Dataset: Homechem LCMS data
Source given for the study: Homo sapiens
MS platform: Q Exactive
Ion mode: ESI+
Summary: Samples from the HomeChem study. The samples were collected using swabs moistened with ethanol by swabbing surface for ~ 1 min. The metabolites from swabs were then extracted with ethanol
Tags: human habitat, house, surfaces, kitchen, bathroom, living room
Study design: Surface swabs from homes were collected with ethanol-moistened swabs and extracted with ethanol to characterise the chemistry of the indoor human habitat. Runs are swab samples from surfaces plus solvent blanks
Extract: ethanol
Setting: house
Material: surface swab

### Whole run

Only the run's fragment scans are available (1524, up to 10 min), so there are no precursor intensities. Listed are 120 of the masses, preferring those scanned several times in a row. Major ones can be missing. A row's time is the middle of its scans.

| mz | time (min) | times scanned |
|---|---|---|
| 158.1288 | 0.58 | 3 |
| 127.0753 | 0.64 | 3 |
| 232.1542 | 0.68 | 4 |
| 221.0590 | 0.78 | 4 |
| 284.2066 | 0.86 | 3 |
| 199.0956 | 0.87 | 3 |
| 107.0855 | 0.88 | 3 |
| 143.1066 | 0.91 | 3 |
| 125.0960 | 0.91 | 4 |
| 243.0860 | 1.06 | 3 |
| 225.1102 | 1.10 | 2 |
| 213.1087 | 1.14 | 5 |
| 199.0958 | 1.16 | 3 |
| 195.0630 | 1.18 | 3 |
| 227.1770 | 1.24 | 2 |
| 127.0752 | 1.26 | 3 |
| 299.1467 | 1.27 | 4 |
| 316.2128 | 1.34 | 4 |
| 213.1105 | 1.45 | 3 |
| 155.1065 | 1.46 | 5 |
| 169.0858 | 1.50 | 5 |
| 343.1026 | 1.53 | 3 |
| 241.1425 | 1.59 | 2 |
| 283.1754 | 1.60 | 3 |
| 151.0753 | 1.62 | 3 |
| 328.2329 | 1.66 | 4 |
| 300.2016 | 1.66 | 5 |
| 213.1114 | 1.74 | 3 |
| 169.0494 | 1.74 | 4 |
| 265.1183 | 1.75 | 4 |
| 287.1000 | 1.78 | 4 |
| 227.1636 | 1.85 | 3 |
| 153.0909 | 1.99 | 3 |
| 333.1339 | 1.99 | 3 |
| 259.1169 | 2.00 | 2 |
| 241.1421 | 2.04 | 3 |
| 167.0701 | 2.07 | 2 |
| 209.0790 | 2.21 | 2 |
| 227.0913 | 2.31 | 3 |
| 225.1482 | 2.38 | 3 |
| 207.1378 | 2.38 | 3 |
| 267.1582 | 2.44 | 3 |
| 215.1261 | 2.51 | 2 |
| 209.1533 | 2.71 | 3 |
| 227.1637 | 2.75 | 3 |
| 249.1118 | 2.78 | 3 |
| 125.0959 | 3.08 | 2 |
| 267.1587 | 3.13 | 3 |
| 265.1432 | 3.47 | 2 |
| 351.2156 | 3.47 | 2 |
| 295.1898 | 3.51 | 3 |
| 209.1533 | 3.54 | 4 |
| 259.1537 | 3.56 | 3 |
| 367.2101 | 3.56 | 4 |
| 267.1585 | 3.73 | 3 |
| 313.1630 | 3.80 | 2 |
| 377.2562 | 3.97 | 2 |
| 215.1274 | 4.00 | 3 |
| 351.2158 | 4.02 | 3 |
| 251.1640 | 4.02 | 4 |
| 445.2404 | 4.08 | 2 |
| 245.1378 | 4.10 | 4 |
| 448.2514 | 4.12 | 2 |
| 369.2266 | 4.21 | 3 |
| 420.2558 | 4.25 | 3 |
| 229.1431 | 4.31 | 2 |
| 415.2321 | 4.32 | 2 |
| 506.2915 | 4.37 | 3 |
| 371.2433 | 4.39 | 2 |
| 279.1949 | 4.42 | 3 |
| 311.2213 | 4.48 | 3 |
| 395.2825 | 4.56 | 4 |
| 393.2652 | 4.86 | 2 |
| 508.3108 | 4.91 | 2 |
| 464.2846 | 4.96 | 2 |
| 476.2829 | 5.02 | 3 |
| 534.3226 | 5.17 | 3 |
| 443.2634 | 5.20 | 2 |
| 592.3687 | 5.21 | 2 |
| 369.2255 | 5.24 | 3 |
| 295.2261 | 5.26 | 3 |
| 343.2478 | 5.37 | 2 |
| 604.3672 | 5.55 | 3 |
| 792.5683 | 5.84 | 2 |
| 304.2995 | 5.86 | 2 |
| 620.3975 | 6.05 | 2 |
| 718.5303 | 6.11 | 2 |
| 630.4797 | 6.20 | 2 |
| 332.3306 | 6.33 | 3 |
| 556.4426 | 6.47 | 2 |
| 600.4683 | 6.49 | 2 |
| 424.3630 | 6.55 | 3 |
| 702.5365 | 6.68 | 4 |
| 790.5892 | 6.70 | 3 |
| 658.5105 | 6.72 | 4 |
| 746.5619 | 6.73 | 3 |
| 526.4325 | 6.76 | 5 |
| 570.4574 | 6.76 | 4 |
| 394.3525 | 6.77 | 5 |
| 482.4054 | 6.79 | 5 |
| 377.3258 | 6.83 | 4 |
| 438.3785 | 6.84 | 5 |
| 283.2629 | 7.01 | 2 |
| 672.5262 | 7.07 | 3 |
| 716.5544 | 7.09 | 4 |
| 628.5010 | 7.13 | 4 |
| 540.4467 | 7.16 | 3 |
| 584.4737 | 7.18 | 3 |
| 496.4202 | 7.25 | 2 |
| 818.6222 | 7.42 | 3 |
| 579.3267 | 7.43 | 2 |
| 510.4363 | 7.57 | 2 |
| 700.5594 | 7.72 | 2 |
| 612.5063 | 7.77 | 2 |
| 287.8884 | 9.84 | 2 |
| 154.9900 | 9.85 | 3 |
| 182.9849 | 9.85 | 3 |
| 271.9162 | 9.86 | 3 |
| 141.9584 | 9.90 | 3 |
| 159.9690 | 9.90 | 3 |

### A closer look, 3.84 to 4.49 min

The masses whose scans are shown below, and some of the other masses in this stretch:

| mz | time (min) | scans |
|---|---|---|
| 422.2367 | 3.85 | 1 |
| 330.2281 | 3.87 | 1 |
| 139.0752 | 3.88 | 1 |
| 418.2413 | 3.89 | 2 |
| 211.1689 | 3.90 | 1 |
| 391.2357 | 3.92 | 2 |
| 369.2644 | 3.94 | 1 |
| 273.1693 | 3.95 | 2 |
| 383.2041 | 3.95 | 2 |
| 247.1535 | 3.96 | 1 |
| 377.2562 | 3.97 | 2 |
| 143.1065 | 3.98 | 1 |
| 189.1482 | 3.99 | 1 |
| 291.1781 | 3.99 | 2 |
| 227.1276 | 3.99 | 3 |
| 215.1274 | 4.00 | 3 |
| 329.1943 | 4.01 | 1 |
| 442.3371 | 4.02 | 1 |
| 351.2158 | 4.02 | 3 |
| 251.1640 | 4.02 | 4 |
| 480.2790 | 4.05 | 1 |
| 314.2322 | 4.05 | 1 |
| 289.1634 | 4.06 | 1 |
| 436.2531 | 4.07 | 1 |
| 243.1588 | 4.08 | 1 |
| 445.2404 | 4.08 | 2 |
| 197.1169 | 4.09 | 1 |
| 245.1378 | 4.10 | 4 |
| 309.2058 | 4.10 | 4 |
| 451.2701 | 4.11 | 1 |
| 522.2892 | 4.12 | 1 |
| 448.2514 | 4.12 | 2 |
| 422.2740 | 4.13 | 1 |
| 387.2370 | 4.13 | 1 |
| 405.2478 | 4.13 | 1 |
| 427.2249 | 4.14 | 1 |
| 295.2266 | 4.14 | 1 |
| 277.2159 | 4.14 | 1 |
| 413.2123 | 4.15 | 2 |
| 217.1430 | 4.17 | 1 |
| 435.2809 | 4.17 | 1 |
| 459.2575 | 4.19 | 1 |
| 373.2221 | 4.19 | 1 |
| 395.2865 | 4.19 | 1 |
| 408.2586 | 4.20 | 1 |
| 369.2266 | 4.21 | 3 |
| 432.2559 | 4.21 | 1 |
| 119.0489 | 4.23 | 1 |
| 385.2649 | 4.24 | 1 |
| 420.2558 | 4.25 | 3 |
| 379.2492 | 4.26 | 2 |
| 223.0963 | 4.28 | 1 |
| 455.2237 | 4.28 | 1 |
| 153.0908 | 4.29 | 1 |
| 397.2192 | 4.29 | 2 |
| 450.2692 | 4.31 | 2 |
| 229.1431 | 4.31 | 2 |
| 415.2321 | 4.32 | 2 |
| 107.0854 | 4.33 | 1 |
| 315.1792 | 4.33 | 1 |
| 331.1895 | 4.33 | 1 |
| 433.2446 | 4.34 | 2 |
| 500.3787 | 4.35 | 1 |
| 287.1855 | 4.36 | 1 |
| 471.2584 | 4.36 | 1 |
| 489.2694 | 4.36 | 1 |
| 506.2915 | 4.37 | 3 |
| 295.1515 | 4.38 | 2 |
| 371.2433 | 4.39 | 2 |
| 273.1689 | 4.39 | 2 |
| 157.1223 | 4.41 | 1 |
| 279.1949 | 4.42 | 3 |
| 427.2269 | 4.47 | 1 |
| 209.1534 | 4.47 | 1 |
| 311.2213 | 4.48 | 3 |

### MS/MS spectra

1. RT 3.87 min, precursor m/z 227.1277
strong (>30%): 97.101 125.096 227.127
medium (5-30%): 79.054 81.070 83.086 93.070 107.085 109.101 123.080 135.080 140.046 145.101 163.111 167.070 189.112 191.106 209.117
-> Composition C12H19O4+; not identified further. Confidence 1.00.
Peak formulas, by exact mass: 79.054 = C6H7+ | 81.070 = C6H9+ | 83.086 = C6H11+ | 93.070 = C7H9+ | 97.101 = C7H13+ | 107.085 = C8H11+ | 109.101 = C8H13+ | 123.080 = C8H11O+ | 125.096 = C8H13O+ | 135.080 = C9H11O+ loss of C3H8O3 | 140.046 = C7H8O3+• | 145.101 = C11H13+ | 163.111 = C11H15O+ loss of CH2O2 + H2O | 167.070 = C9H11O3+ loss of C3H8O | 189.112 = C9H17O4+ loss of C3H2 | 191.106 = C12H15O2+ loss of 2 H2O | 209.117 = C12H17O3+ loss of H2O | 227.127 = C12H19O4+ (precursor)

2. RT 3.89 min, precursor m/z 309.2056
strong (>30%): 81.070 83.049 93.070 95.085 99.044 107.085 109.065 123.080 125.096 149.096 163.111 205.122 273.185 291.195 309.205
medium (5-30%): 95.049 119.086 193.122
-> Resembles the [M+H-H2O]+ spectrum of FA 18:3;O2 (m/z 293.2111); the precursor differs by +O. 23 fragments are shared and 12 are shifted. That gives C18H29O4+. The scaffold is a hypothesis.
Peak formulas, by exact mass: 81.070 = C6H9+ | 83.049 = C5H7O+ | 93.070 = C7H9+ | 95.049 = C6H7O+ | 95.085 = C7H11+ | 99.044 = C5H7O2+ | 107.085 = C8H11+ | 109.065 = C7H9O+ | 119.086 = C9H11+ | 123.080 = C8H11O+ | 125.096 = C8H13O+ | 149.096 = C10H13O+ | 163.111 = C11H15O+ | 193.122 = C12H17O2+ | 205.122 = C13H17O2+ | 291.195 = C18H27O3+ loss of H2O | 309.205 = C18H29O4+ (precursor)

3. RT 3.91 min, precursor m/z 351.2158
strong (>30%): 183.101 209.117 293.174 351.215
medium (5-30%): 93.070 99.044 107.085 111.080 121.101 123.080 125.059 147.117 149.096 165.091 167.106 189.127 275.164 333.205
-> Composition C20H31O5+; not identified further. Confidence 1.00.
Peak formulas, by exact mass: 93.070 = C7H9+ | 99.044 = C5H7O2+ | 107.085 = C8H11+ | 111.080 = C7H11O+ | 121.101 = C9H13+ | 123.080 = C8H11O+ | 125.059 = C7H9O2+ | 147.117 = C11H15+ | 149.096 = C10H13O+ | 165.091 = C10H13O2+ | 167.106 = C10H15O2+ | 183.101 = C10H15O3+ | 189.127 = C13H17O+ | 209.117 = C12H17O3+ | 275.164 = C17H23O3+ loss of C3H8O2 | 293.174 = C17H25O4+ loss of C3H6O | 333.205 = C20H29O4+ loss of H2O | 351.215 = C20H31O5+ (precursor)

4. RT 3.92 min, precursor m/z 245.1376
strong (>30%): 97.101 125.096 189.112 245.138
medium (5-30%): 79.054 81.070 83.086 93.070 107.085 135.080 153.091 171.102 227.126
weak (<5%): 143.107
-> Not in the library, but it fragments like Diethyl 2-methyl-3-oxosuccinate (CCOC(=O)C(=O)C(C)C(=O)OCC) offset by +42.0470 = +C3H6. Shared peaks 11, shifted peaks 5. Ion C12H21O5+, neutral C12H20O5. Treat the relationship as a lead only.
Peak formulas, by exact mass: 79.054 = C6H7+ | 81.070 = C6H9+ | 83.086 = C6H11+ | 93.070 = C7H9+ | 97.101 = C7H13+ | 107.085 = C8H11+ | 125.096 = C8H13O+ | 135.080 = C9H11O+ | 153.091 = C9H13O2+ loss of C3H8O3 | 171.102 = C9H15O3+ loss of C3H6O2 | 189.112 = C9H17O4+ loss of C3H4O | 245.138 = C12H21O5+ (precursor)

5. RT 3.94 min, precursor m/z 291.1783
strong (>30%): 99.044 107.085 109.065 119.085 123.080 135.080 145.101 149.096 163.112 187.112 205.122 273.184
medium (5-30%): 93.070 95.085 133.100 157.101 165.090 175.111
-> Composition C14H27O6+; not identified further. Another ion of the same compound would help confirm this. Confidence 0.91.
Peak formulas, by exact mass: 93.070 = C7H9+ | 95.085 = C7H11+ | 99.044 = C5H7O2+ | 107.085 = C8H11+ | 109.065 = C7H9O+ | 119.085 = C9H11+ | 123.080 = C8H11O+ | 133.100 = C10H13+ | 135.080 = C9H11O+ | 145.101 = C11H13+ | 149.096 = C10H13O+ | 157.101 = C12H13+ | 163.112 = C11H15O+ | 175.111 = C12H15O+ | 187.112 = C13H15O+ | 205.122 = C13H17O2+

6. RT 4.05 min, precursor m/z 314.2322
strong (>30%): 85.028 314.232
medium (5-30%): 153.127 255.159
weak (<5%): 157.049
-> Lipid: CAR 10:1 (C17H31NO4, [M+H]+).
Peak formulas, by exact mass: 85.028 = C4H5O2+ | 153.127 = C10H17O+ | 157.049 = C7H9O4+ | 255.159 = C14H23O4+ loss of C3H9N | 314.232 = C17H32NO4+ (precursor)

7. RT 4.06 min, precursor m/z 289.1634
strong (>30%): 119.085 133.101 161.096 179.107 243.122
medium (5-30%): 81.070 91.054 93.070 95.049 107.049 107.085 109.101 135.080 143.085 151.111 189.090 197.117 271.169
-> Losses from the precursor: C2H6O to 243.122, C6H12O6 to 109.101. Tentative formulas, best first: C14H25O6+, score 0.58. Top candidate: [M+H]+ of C14H24O6. Assuming C14H25O6+: peaks explained: 243.122 C12H19O5+, 197.117 C11H17O3+, 189.090 C12H13O2+, 179.107 C11H15O2+, 161.096 C11H13O+, 151.111 C10H15O+, 143.085 C11H11+, 135.080 C9H11O+, 133.101 C10H13+, 119.085 C9H11+, 109.101 C8H13+, 107.085 C8H11+, 107.049 C7H7O+, 95.049 C6H7O+, 93.070 C7H9+, 91.054 C7H7+, 81.070 C6H9+. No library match.

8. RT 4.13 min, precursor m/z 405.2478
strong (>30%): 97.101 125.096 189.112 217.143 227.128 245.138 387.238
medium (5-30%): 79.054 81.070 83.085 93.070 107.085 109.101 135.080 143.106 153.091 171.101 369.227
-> Tentative composition C20H37O8+.
Peak formulas, by exact mass: 79.054 = C6H7+ | 81.070 = C6H9+ | 83.085 = C6H11+ | 93.070 = C7H9+ | 97.101 = C7H13+ | 107.085 = C8H11+ | 109.101 = C8H13+ | 125.096 = C8H13O+ | 135.080 = C9H11O+ | 143.106 = C8H15O2+ | 153.091 = C9H13O2+ | 171.101 = C9H15O3+ | 189.112 = C9H17O4+ | 217.143 = C11H21O4+ | 227.128 = C12H19O4+ | 245.138 = C12H21O5+ | 369.227 = C20H33O6+ loss of 2 H2O | 387.238 = C20H35O7+ loss of H2O

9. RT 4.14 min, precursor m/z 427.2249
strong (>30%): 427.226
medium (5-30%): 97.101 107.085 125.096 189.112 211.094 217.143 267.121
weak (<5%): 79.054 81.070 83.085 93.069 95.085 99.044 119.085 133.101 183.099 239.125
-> Tentative composition C24H36KO4+. This scan alone may not settle the call. Confidence 0.70.
Peak formulas, by exact mass: 79.054 = C6H7+ | 81.070 = C6H9+ | 83.085 = C6H11+ | 93.069 = C7H9+ | 95.085 = C7H11+ | 97.101 = C7H13+ | 99.044 = C5H7O2+ | 107.085 = C8H11+ | 119.085 = C9H11+ | 125.096 = C8H13O+ | 133.101 = C10H13+ | 189.112 = C9H17O4+ | 217.143 = C11H21O4+ | 427.226 = C24H36KO4+ (precursor)

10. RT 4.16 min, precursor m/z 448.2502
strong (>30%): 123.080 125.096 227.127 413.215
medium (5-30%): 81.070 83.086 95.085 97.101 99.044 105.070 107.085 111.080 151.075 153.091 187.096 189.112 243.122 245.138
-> Low-mass fragments fit 125.096 C8H13O+, 107.085 C8H11+, 105.070 C8H9+, 99.044 C5H7O2+, 97.101 C7H13+, 95.085 C7H11+, 83.086 C6H11+, 81.070 C6H9+. Tentative formulas, best first: C25H38NO4S+, score 0.32. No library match.

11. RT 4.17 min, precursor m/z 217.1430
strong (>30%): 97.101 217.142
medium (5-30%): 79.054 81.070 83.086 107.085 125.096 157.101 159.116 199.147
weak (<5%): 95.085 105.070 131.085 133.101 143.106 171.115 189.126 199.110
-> A weak lead: MG 8:0;O, C11H22O5, [M+H-H2O]+. Confidence 0.71.
Peak formulas, by exact mass: 79.054 = C6H7+ | 81.070 = C6H9+ | 83.086 = C6H11+ | 95.085 = C7H11+ | 97.101 = C7H13+ | 105.070 = C8H9+ | 107.085 = C8H11+ | 125.096 = C8H13O+ loss of C3H8O3 | 131.085 = C10H11+ | 133.101 = C10H13+ | 143.106 = C8H15O2+ loss of C3H6O2 | 217.142 = C11H21O4+ (precursor)

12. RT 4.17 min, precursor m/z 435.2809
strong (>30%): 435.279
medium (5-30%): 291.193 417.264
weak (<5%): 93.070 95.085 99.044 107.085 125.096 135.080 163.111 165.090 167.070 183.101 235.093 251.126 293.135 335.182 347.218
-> Low-mass fragments fit 163.111 C11H15O+, 125.096 C8H13O+, 107.085 C8H11+, 99.044 C5H7O2+, 95.085 C7H11+, 93.070 C7H9+. No formula scored well. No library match.

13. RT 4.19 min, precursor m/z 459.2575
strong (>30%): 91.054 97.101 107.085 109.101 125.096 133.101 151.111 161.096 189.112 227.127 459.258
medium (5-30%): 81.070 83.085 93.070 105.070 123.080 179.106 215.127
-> Tentative composition C23H39O9+. Confidence 0.83.
Peak formulas, by exact mass: 81.070 = C6H9+ | 83.085 = C6H11+ | 91.054 = C7H7+ | 93.070 = C7H9+ | 97.101 = C7H13+ | 105.070 = C8H9+ | 107.085 = C8H11+ | 109.101 = C8H13+ | 123.080 = C8H11O+ | 125.096 = C8H13O+ | 133.101 = C10H13+ | 151.111 = C10H15O+ | 161.096 = C11H13O+ | 179.106 = C11H15O2+ | 189.112 = C9H17O4+ | 215.127 = C11H19O4+ | 227.127 = C12H19O4+ | 459.258 = C23H39O9+ (precursor)

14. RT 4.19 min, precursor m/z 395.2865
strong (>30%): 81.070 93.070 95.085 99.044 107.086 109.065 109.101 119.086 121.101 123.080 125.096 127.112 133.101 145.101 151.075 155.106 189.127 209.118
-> Low-mass fragments fit 155.106 C9H15O2+, 145.101 C11H13+, 133.101 C10H13+, 127.112 C8H15O+, 125.096 C8H13O+, 123.080 C8H11O+, 121.101 C9H13+, 119.086 C9H11+, 109.101 C8H13+, 109.065 C7H9O+, 107.086 C8H11+, 99.044 C5H7O2+, 95.085 C7H11+, 93.070 C7H9+, 81.070 C6H9+. No formula scored well. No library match.

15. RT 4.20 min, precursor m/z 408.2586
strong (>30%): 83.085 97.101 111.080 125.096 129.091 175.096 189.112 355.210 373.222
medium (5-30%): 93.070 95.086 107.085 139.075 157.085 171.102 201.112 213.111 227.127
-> Tentative composition C19H38NO8+.
Peak formulas, by exact mass: 83.085 = C6H11+ | 93.070 = C7H9+ | 95.086 = C7H11+ | 97.101 = C7H13+ | 107.085 = C8H11+ | 111.080 = C7H11O+ | 125.096 = C8H13O+ | 129.091 = C7H13O2+ | 139.075 = C8H11O2+ | 157.085 = C8H13O3+ | 171.102 = C9H15O3+ | 175.096 = C8H15O4+ | 189.112 = C9H17O4+ | 201.112 = C10H17O4+ | 213.111 = C11H17O4+ | 355.210 = C19H31O6+ loss of 2 H2O + NH3 | 373.222 = C19H33O7+ loss of H2O + NH3

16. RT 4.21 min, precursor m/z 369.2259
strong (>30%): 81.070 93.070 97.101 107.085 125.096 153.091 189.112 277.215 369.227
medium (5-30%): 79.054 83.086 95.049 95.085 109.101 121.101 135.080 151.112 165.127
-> Likely formula C20H32O6 ([M+H]+, ion C20H33O6+). Confidence 0.75.
Peak formulas, by exact mass: 79.054 = C6H7+ | 81.070 = C6H9+ | 83.086 = C6H11+ | 93.070 = C7H9+ | 95.049 = C6H7O+ | 95.085 = C7H11+ | 97.101 = C7H13+ | 107.085 = C8H11+ | 109.101 = C8H13+ | 121.101 = C9H13+ | 125.096 = C8H13O+ | 135.080 = C9H11O+ | 151.112 = C10H15O+ | 153.091 = C9H13O2+ | 165.127 = C11H17O+ | 189.112 = C9H17O4+ | 277.215 = C18H29O2+ loss of C2H4O4 | 369.227 = C20H33O6+ (precursor)

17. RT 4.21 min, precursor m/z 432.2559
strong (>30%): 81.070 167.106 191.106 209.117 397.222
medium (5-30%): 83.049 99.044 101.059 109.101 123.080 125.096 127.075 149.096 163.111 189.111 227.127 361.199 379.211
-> Low-mass fragments fit 149.096 C10H13O+, 127.075 C7H11O2+, 125.096 C8H13O+, 109.101 C8H13+, 101.059 C5H9O2+, 83.049 C5H7O+, 81.070 C6H9+. No formula scored well. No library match.

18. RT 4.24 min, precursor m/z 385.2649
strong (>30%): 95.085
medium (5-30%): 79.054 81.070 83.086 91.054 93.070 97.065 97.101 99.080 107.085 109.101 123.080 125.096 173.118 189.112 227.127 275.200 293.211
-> Low-mass fragments fit 173.118 C9H17O3+, 125.096 C8H13O+, 123.080 C8H11O+, 109.101 C8H13+, 107.085 C8H11+, 99.080 C6H11O+, 97.101 C7H13+, 97.065 C6H9O+, 95.085 C7H11+, 93.070 C7H9+, 91.054 C7H7+, 83.086 C6H11+, 81.070 C6H9+, 79.054 C6H7+. No formula scored well. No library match.

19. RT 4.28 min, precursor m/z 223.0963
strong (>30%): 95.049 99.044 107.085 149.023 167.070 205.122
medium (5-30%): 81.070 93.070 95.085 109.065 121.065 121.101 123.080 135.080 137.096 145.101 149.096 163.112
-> Likely formula C12H14O4 ([M+H]+, ion C12H15O4+). Confidence 1.00.
Peak formulas, by exact mass: 81.070 = C6H9+ | 93.070 = C7H9+ | 95.049 = C6H7O+ | 95.085 = C7H11+ | 99.044 = C5H7O2+ | 107.085 = C8H11+ | 109.065 = C7H9O+ | 121.065 = C8H9O+ | 121.101 = C9H13+ | 123.080 = C8H11O+ | 135.080 = C9H11O+ loss of C3H4O3 | 137.096 = C9H13O+ loss of C3H2O3 | 145.101 = C11H13+ loss of CH2O4 | 149.023 = C8H5O3+ loss of C4H10O | 149.096 = C10H13O+ loss of C2H2O3 | 167.070 = C9H11O3+ loss of C3H4O
Ranked candidates for C12H14O4 [M+H]+: 17% Monobutyl phthalate, CCCCOC(=O)c1ccccc1C(=O)O | 5% Diethyl phthalate, CCOC(=O)c1ccccc1C(=O)OCC | 78% not listed

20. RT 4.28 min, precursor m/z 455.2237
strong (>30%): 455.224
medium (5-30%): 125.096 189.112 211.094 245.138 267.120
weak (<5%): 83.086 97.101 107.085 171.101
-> Tentative composition C21H36NaO9+.
Peak formulas, by exact mass: 83.086 = C6H11+ | 97.101 = C7H13+ | 107.085 = C8H11+ | 125.096 = C8H13O+ | 171.101 = C9H15O3+ | 189.112 = C9H17O4+ | 211.094 = C9H16NaO4+ | 245.138 = C12H21O5+ | 267.120 = C12H20NaO5+ | 455.224 = C21H36NaO9+ (precursor)

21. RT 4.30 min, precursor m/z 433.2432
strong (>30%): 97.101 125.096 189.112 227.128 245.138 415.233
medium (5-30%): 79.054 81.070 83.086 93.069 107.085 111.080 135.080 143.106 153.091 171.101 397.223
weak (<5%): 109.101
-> Likely magnesium adduct ion: MgC18H39N3O5S+. Confidence 0.54.

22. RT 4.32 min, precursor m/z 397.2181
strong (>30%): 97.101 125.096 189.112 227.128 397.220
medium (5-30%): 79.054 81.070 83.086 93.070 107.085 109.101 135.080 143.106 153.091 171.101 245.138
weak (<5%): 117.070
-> Tentative composition C19H34NaO7+. Another ion of the same compound would help confirm this. Confidence 0.65.
Peak formulas, by exact mass: 79.054 = C6H7+ | 81.070 = C6H9+ | 83.086 = C6H11+ | 93.070 = C7H9+ | 97.101 = C7H13+ | 107.085 = C8H11+ | 109.101 = C8H13+ | 117.070 = C9H9+ | 125.096 = C8H13O+ | 135.080 = C9H11O+ | 143.106 = C8H15O2+ | 153.091 = C9H13O2+ | 171.101 = C9H15O3+ | 189.112 = C9H17O4+ | 227.128 = C12H19O4+ | 245.138 = C12H21O5+ | 397.220 = C19H34NaO7+ (precursor)

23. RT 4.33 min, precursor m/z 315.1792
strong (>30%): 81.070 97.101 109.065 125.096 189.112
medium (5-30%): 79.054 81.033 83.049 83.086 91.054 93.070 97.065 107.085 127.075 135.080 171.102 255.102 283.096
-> Likely formula C16H26O6 ([M+H]+, ion C16H27O6+). Confidence 0.83.
Peak formulas, by exact mass: 79.054 = C6H7+ | 81.033 = C5H5O+ | 81.070 = C6H9+ | 83.049 = C5H7O+ | 83.086 = C6H11+ | 91.054 = C7H7+ | 93.070 = C7H9+ | 97.065 = C6H9O+ | 97.101 = C7H13+ | 107.085 = C8H11+ | 109.065 = C7H9O+ | 125.096 = C8H13O+ | 127.075 = C7H11O2+ | 135.080 = C9H11O+ | 171.102 = C9H15O3+ | 189.112 = C9H17O4+

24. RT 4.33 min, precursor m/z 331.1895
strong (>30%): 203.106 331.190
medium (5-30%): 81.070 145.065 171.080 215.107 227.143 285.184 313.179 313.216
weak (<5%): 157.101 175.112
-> [M+H]+ of C20H26O4; a weak lead is 15-Hydroxy-7-oxodehydroabietic acid, CC(C)(O)c1ccc2c(c1)C(=O)CC1C(C)(C(=O)O)CCCC21C or something close to it. Confidence 0.57.
Peak formulas, by exact mass: 81.070 = C6H9+ | 145.065 = C10H9O+ | 157.101 = C12H13+ | 171.080 = C12H11O+ | 175.112 = C12H15O+ | 203.106 = C13H15O2+ | 215.107 = C14H15O2+ | 227.143 = C16H19O+ | 285.184 = C19H25O2+ loss of CH2O2 | 313.179 = C20H25O3+ loss of H2O | 331.190 = C20H27O4+ (precursor)
Ranked candidates for C20H26O4 [M+H]+: 40% 15-Hydroxy-7-oxodehydroabietic acid, CC(C)(O)c1ccc2c(c1)C(=O)CC1C(C)(C(=O)O)CCCC21C | 60% not listed

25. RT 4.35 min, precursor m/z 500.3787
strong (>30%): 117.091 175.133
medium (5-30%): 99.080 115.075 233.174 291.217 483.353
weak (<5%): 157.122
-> [M+NH4]+ of C24H50O9, probably PPG (8), CC(O)COC(C)COC(C)COC(C)COC(C)COC(C)COC(C)COC(C)CO. Confidence 0.77.
Peak formulas, by exact mass: 99.080 = C6H11O+ | 115.075 = C6H11O2+ | 117.091 = C6H13O2+ | 157.122 = C9H17O2+ | 175.133 = C9H19O3+ | 233.174 = C12H25O4+ | 483.353 = C24H51O9+ loss of NH3
Ranked candidates for C24H50O9 [M+NH4]+: 77% PPG (8), CC(O)COC(C)COC(C)COC(C)COC(C)COC(C)COC(C)COC(C)CO | 5% OCCCOCCCOCCCOCCCOCCCOCCCOCCCOCCCO | 4% CC(O)COC(C)COC(C)COC(C)COCC(C)OCC(C)OCC(C)OCC(C)O | 14% not listed

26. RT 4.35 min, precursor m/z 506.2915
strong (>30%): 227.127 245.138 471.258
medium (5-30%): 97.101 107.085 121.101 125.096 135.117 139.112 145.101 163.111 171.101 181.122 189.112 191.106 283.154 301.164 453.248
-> Low-mass fragments fit 171.101 C9H15O3+, 163.111 C11H15O+, 145.101 C11H13+, 139.112 C9H15O+, 135.117 C10H15+, 125.096 C8H13O+, 121.101 C9H13+, 107.085 C8H11+, 97.101 C7H13+. Tentative formulas, best first: C28H44NO5S+, score 0.24. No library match.

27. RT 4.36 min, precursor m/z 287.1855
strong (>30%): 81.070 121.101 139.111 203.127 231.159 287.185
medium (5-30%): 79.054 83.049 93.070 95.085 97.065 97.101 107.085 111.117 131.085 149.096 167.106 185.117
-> Level 3: related to the [M+H]+ ion of 10-Methoxy-10-oxodecanoic acid, COC(=O)CCCCCCCCC(=O)O, with +C4H6O (+70.0419 Da). 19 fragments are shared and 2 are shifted. So [M+H]+ of C15H26O5. Treat the relationship as a lead only.
Peak formulas, by exact mass: 79.054 = C6H7+ | 81.070 = C6H9+ | 83.049 = C5H7O+ | 93.070 = C7H9+ | 95.085 = C7H11+ | 97.065 = C6H9O+ | 97.101 = C7H13+ | 107.085 = C8H11+ | 111.117 = C8H15+ | 121.101 = C9H13+ | 131.085 = C10H11+ | 139.111 = C9H15O+ | 149.096 = C10H13O+ | 167.106 = C10H15O2+ | 185.117 = C10H17O3+ | 203.127 = C10H19O4+ loss of C5H8O | 287.185 = C15H27O5+ (precursor)

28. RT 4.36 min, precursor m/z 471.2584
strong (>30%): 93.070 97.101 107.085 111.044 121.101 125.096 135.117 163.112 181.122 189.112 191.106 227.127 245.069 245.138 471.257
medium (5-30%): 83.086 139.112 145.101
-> Likely formula C24H38O9 ([M+H]+, ion C24H39O9+). Confidence 0.78.
Peak formulas, by exact mass: 83.086 = C6H11+ | 93.070 = C7H9+ | 97.101 = C7H13+ | 107.085 = C8H11+ | 111.044 = C6H7O2+ | 121.101 = C9H13+ | 125.096 = C8H13O+ | 135.117 = C10H15+ | 139.112 = C9H15O+ | 145.101 = C11H13+ | 163.112 = C11H15O+ | 181.122 = C11H17O2+ | 189.112 = C9H17O4+ | 191.106 = C12H15O2+ | 227.127 = C12H19O4+ | 245.138 = C12H21O5+ | 471.257 = C24H39O9+ (precursor)

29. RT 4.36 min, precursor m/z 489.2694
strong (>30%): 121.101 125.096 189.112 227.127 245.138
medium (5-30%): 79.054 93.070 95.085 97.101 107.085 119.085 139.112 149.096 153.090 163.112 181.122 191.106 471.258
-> Composition C24H41O10+; not identified further. Confidence 0.98.
Peak formulas, by exact mass: 79.054 = C6H7+ | 93.070 = C7H9+ | 95.085 = C7H11+ | 97.101 = C7H13+ | 107.085 = C8H11+ | 119.085 = C9H11+ | 121.101 = C9H13+ | 125.096 = C8H13O+ | 139.112 = C9H15O+ | 149.096 = C10H13O+ | 153.090 = C9H13O2+ | 163.112 = C11H15O+ | 181.122 = C11H17O2+ | 189.112 = C9H17O4+ | 191.106 = C12H15O2+ | 227.127 = C12H19O4+ | 245.138 = C12H21O5+ | 471.258 = C24H39O9+ loss of H2O

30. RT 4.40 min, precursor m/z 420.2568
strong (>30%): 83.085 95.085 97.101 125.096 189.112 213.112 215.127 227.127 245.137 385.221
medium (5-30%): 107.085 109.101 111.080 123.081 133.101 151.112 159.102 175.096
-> Tentative composition C20H38NO8+.
Peak formulas, by exact mass: 83.085 = C6H11+ | 95.085 = C7H11+ | 97.101 = C7H13+ | 107.085 = C8H11+ | 109.101 = C8H13+ | 111.080 = C7H11O+ | 123.081 = C8H11O+ | 125.096 = C8H13O+ | 133.101 = C10H13+ | 151.112 = C10H15O+ | 159.102 = C8H15O3+ | 175.096 = C8H15O4+ | 189.112 = C9H17O4+ | 213.112 = C11H17O4+ | 215.127 = C11H19O4+ | 227.127 = C12H19O4+ | 245.137 = C12H21O5+ | 385.221 = C20H33O7+ loss of H2O + NH3

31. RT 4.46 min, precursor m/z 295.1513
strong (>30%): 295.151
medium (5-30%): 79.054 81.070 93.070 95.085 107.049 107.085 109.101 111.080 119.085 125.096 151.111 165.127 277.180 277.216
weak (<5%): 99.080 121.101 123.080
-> Composition C14H24NaO5+; not identified further. Another ion of the same compound would help confirm this. Confidence 0.98.
Peak formulas, by exact mass: 79.054 = C6H7+ | 81.070 = C6H9+ | 93.070 = C7H9+ | 95.085 = C7H11+ | 99.080 = C6H11O+ | 107.049 = C7H7O+ | 107.085 = C8H11+ | 109.101 = C8H13+ | 111.080 = C7H11O+ | 119.085 = C9H11+ | 121.101 = C9H13+ | 123.080 = C8H11O+ | 125.096 = C8H13O+ | 151.111 = C10H15O+ | 165.127 = C11H17O+ | 295.151 = C14H24NaO5+ (precursor)

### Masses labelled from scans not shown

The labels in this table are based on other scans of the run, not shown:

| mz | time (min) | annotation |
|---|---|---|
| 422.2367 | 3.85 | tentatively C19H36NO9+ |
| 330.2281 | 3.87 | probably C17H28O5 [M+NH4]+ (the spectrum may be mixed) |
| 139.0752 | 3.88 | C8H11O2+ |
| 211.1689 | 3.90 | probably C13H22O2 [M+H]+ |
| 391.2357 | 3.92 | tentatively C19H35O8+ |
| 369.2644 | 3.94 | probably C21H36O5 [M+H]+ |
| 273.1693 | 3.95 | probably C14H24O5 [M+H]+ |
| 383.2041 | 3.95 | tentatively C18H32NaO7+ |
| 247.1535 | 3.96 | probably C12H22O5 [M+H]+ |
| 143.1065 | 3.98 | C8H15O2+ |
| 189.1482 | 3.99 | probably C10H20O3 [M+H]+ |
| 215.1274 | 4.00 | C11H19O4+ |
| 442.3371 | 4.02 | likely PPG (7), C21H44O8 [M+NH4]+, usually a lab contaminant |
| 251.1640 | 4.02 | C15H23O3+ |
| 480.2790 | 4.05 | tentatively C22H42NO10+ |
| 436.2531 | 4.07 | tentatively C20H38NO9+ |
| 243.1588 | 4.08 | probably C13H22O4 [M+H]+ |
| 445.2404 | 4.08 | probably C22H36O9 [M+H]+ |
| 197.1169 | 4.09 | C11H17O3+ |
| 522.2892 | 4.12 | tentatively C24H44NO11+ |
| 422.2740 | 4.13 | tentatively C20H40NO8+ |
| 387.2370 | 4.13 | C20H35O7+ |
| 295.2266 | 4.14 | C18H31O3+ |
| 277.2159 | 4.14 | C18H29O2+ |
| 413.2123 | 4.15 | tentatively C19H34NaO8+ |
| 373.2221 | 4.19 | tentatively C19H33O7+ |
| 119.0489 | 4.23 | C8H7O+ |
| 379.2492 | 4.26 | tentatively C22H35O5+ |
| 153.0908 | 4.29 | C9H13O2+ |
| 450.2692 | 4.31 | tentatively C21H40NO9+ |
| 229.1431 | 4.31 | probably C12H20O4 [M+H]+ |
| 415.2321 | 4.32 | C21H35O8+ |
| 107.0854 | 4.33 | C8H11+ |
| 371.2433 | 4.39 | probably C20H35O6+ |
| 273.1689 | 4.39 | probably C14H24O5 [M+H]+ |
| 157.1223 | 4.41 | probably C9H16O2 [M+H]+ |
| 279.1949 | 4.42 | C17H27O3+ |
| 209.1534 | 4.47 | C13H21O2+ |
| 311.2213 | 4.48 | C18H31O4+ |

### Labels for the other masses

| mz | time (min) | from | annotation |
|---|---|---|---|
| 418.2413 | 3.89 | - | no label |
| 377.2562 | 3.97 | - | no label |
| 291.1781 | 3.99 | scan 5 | probably C14H27O6+ |
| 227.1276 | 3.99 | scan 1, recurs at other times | C12H19O4+ (perhaps background, or a peak's tail) |
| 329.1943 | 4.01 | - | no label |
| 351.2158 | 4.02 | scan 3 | C20H31O5+ |
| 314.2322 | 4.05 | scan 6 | CAR 10:1, C17H31NO4 [M+H]+ |
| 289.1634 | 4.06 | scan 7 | no label |
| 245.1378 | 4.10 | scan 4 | C12H21O5+ |
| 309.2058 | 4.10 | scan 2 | C18H29O4+ |
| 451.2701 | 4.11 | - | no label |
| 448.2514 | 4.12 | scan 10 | no label |
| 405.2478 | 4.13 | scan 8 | tentatively C20H37O8+ |
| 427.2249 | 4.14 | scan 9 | tentatively C24H36KO4+ |
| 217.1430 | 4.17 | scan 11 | tentatively MG 8:0;O, C11H22O5 [M+H-H2O]+ |
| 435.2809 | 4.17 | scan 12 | no label |
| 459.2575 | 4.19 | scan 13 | tentatively C23H39O9+ |
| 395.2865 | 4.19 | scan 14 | no label |
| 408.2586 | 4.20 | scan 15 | tentatively C19H38NO8+ |
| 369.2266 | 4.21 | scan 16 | probably C20H32O6 [M+H]+ |
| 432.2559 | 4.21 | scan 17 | no label |
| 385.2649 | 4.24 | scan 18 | no label |
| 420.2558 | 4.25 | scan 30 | tentatively C20H38NO8+ |
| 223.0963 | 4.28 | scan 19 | probably C12H14O4 [M+H]+ |
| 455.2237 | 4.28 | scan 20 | tentatively C21H36NaO9+ |
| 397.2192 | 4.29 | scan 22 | tentatively C19H34NaO7+ |
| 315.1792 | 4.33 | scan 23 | probably C16H26O6 [M+H]+ |
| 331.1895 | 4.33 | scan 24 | tentatively 15-Hydroxy-7-oxodehydroabietic acid or an isomer, C20H26O4 [M+H]+ |
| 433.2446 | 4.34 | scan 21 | probably a magnesium adduct ion |
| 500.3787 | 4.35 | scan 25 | likely PPG (8), C24H50O9 [M+NH4]+, usually a lab contaminant |
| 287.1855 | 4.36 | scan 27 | probably C15H26O5 [M+H]+ |
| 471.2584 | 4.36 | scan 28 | probably C24H38O9 [M+H]+ |
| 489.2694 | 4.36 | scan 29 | C24H41O10+ |
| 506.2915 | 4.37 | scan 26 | no label |
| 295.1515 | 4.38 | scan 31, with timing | probably [M+Na]+ of the molecule that gives 273.1689 (C14H24O5) |
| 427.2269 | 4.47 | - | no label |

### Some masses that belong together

- At 4.39 min, 2 masses probably come from one molecule, C14H24O5: 273.1689 [M+H]+ and 295.1515 [M+Na]+.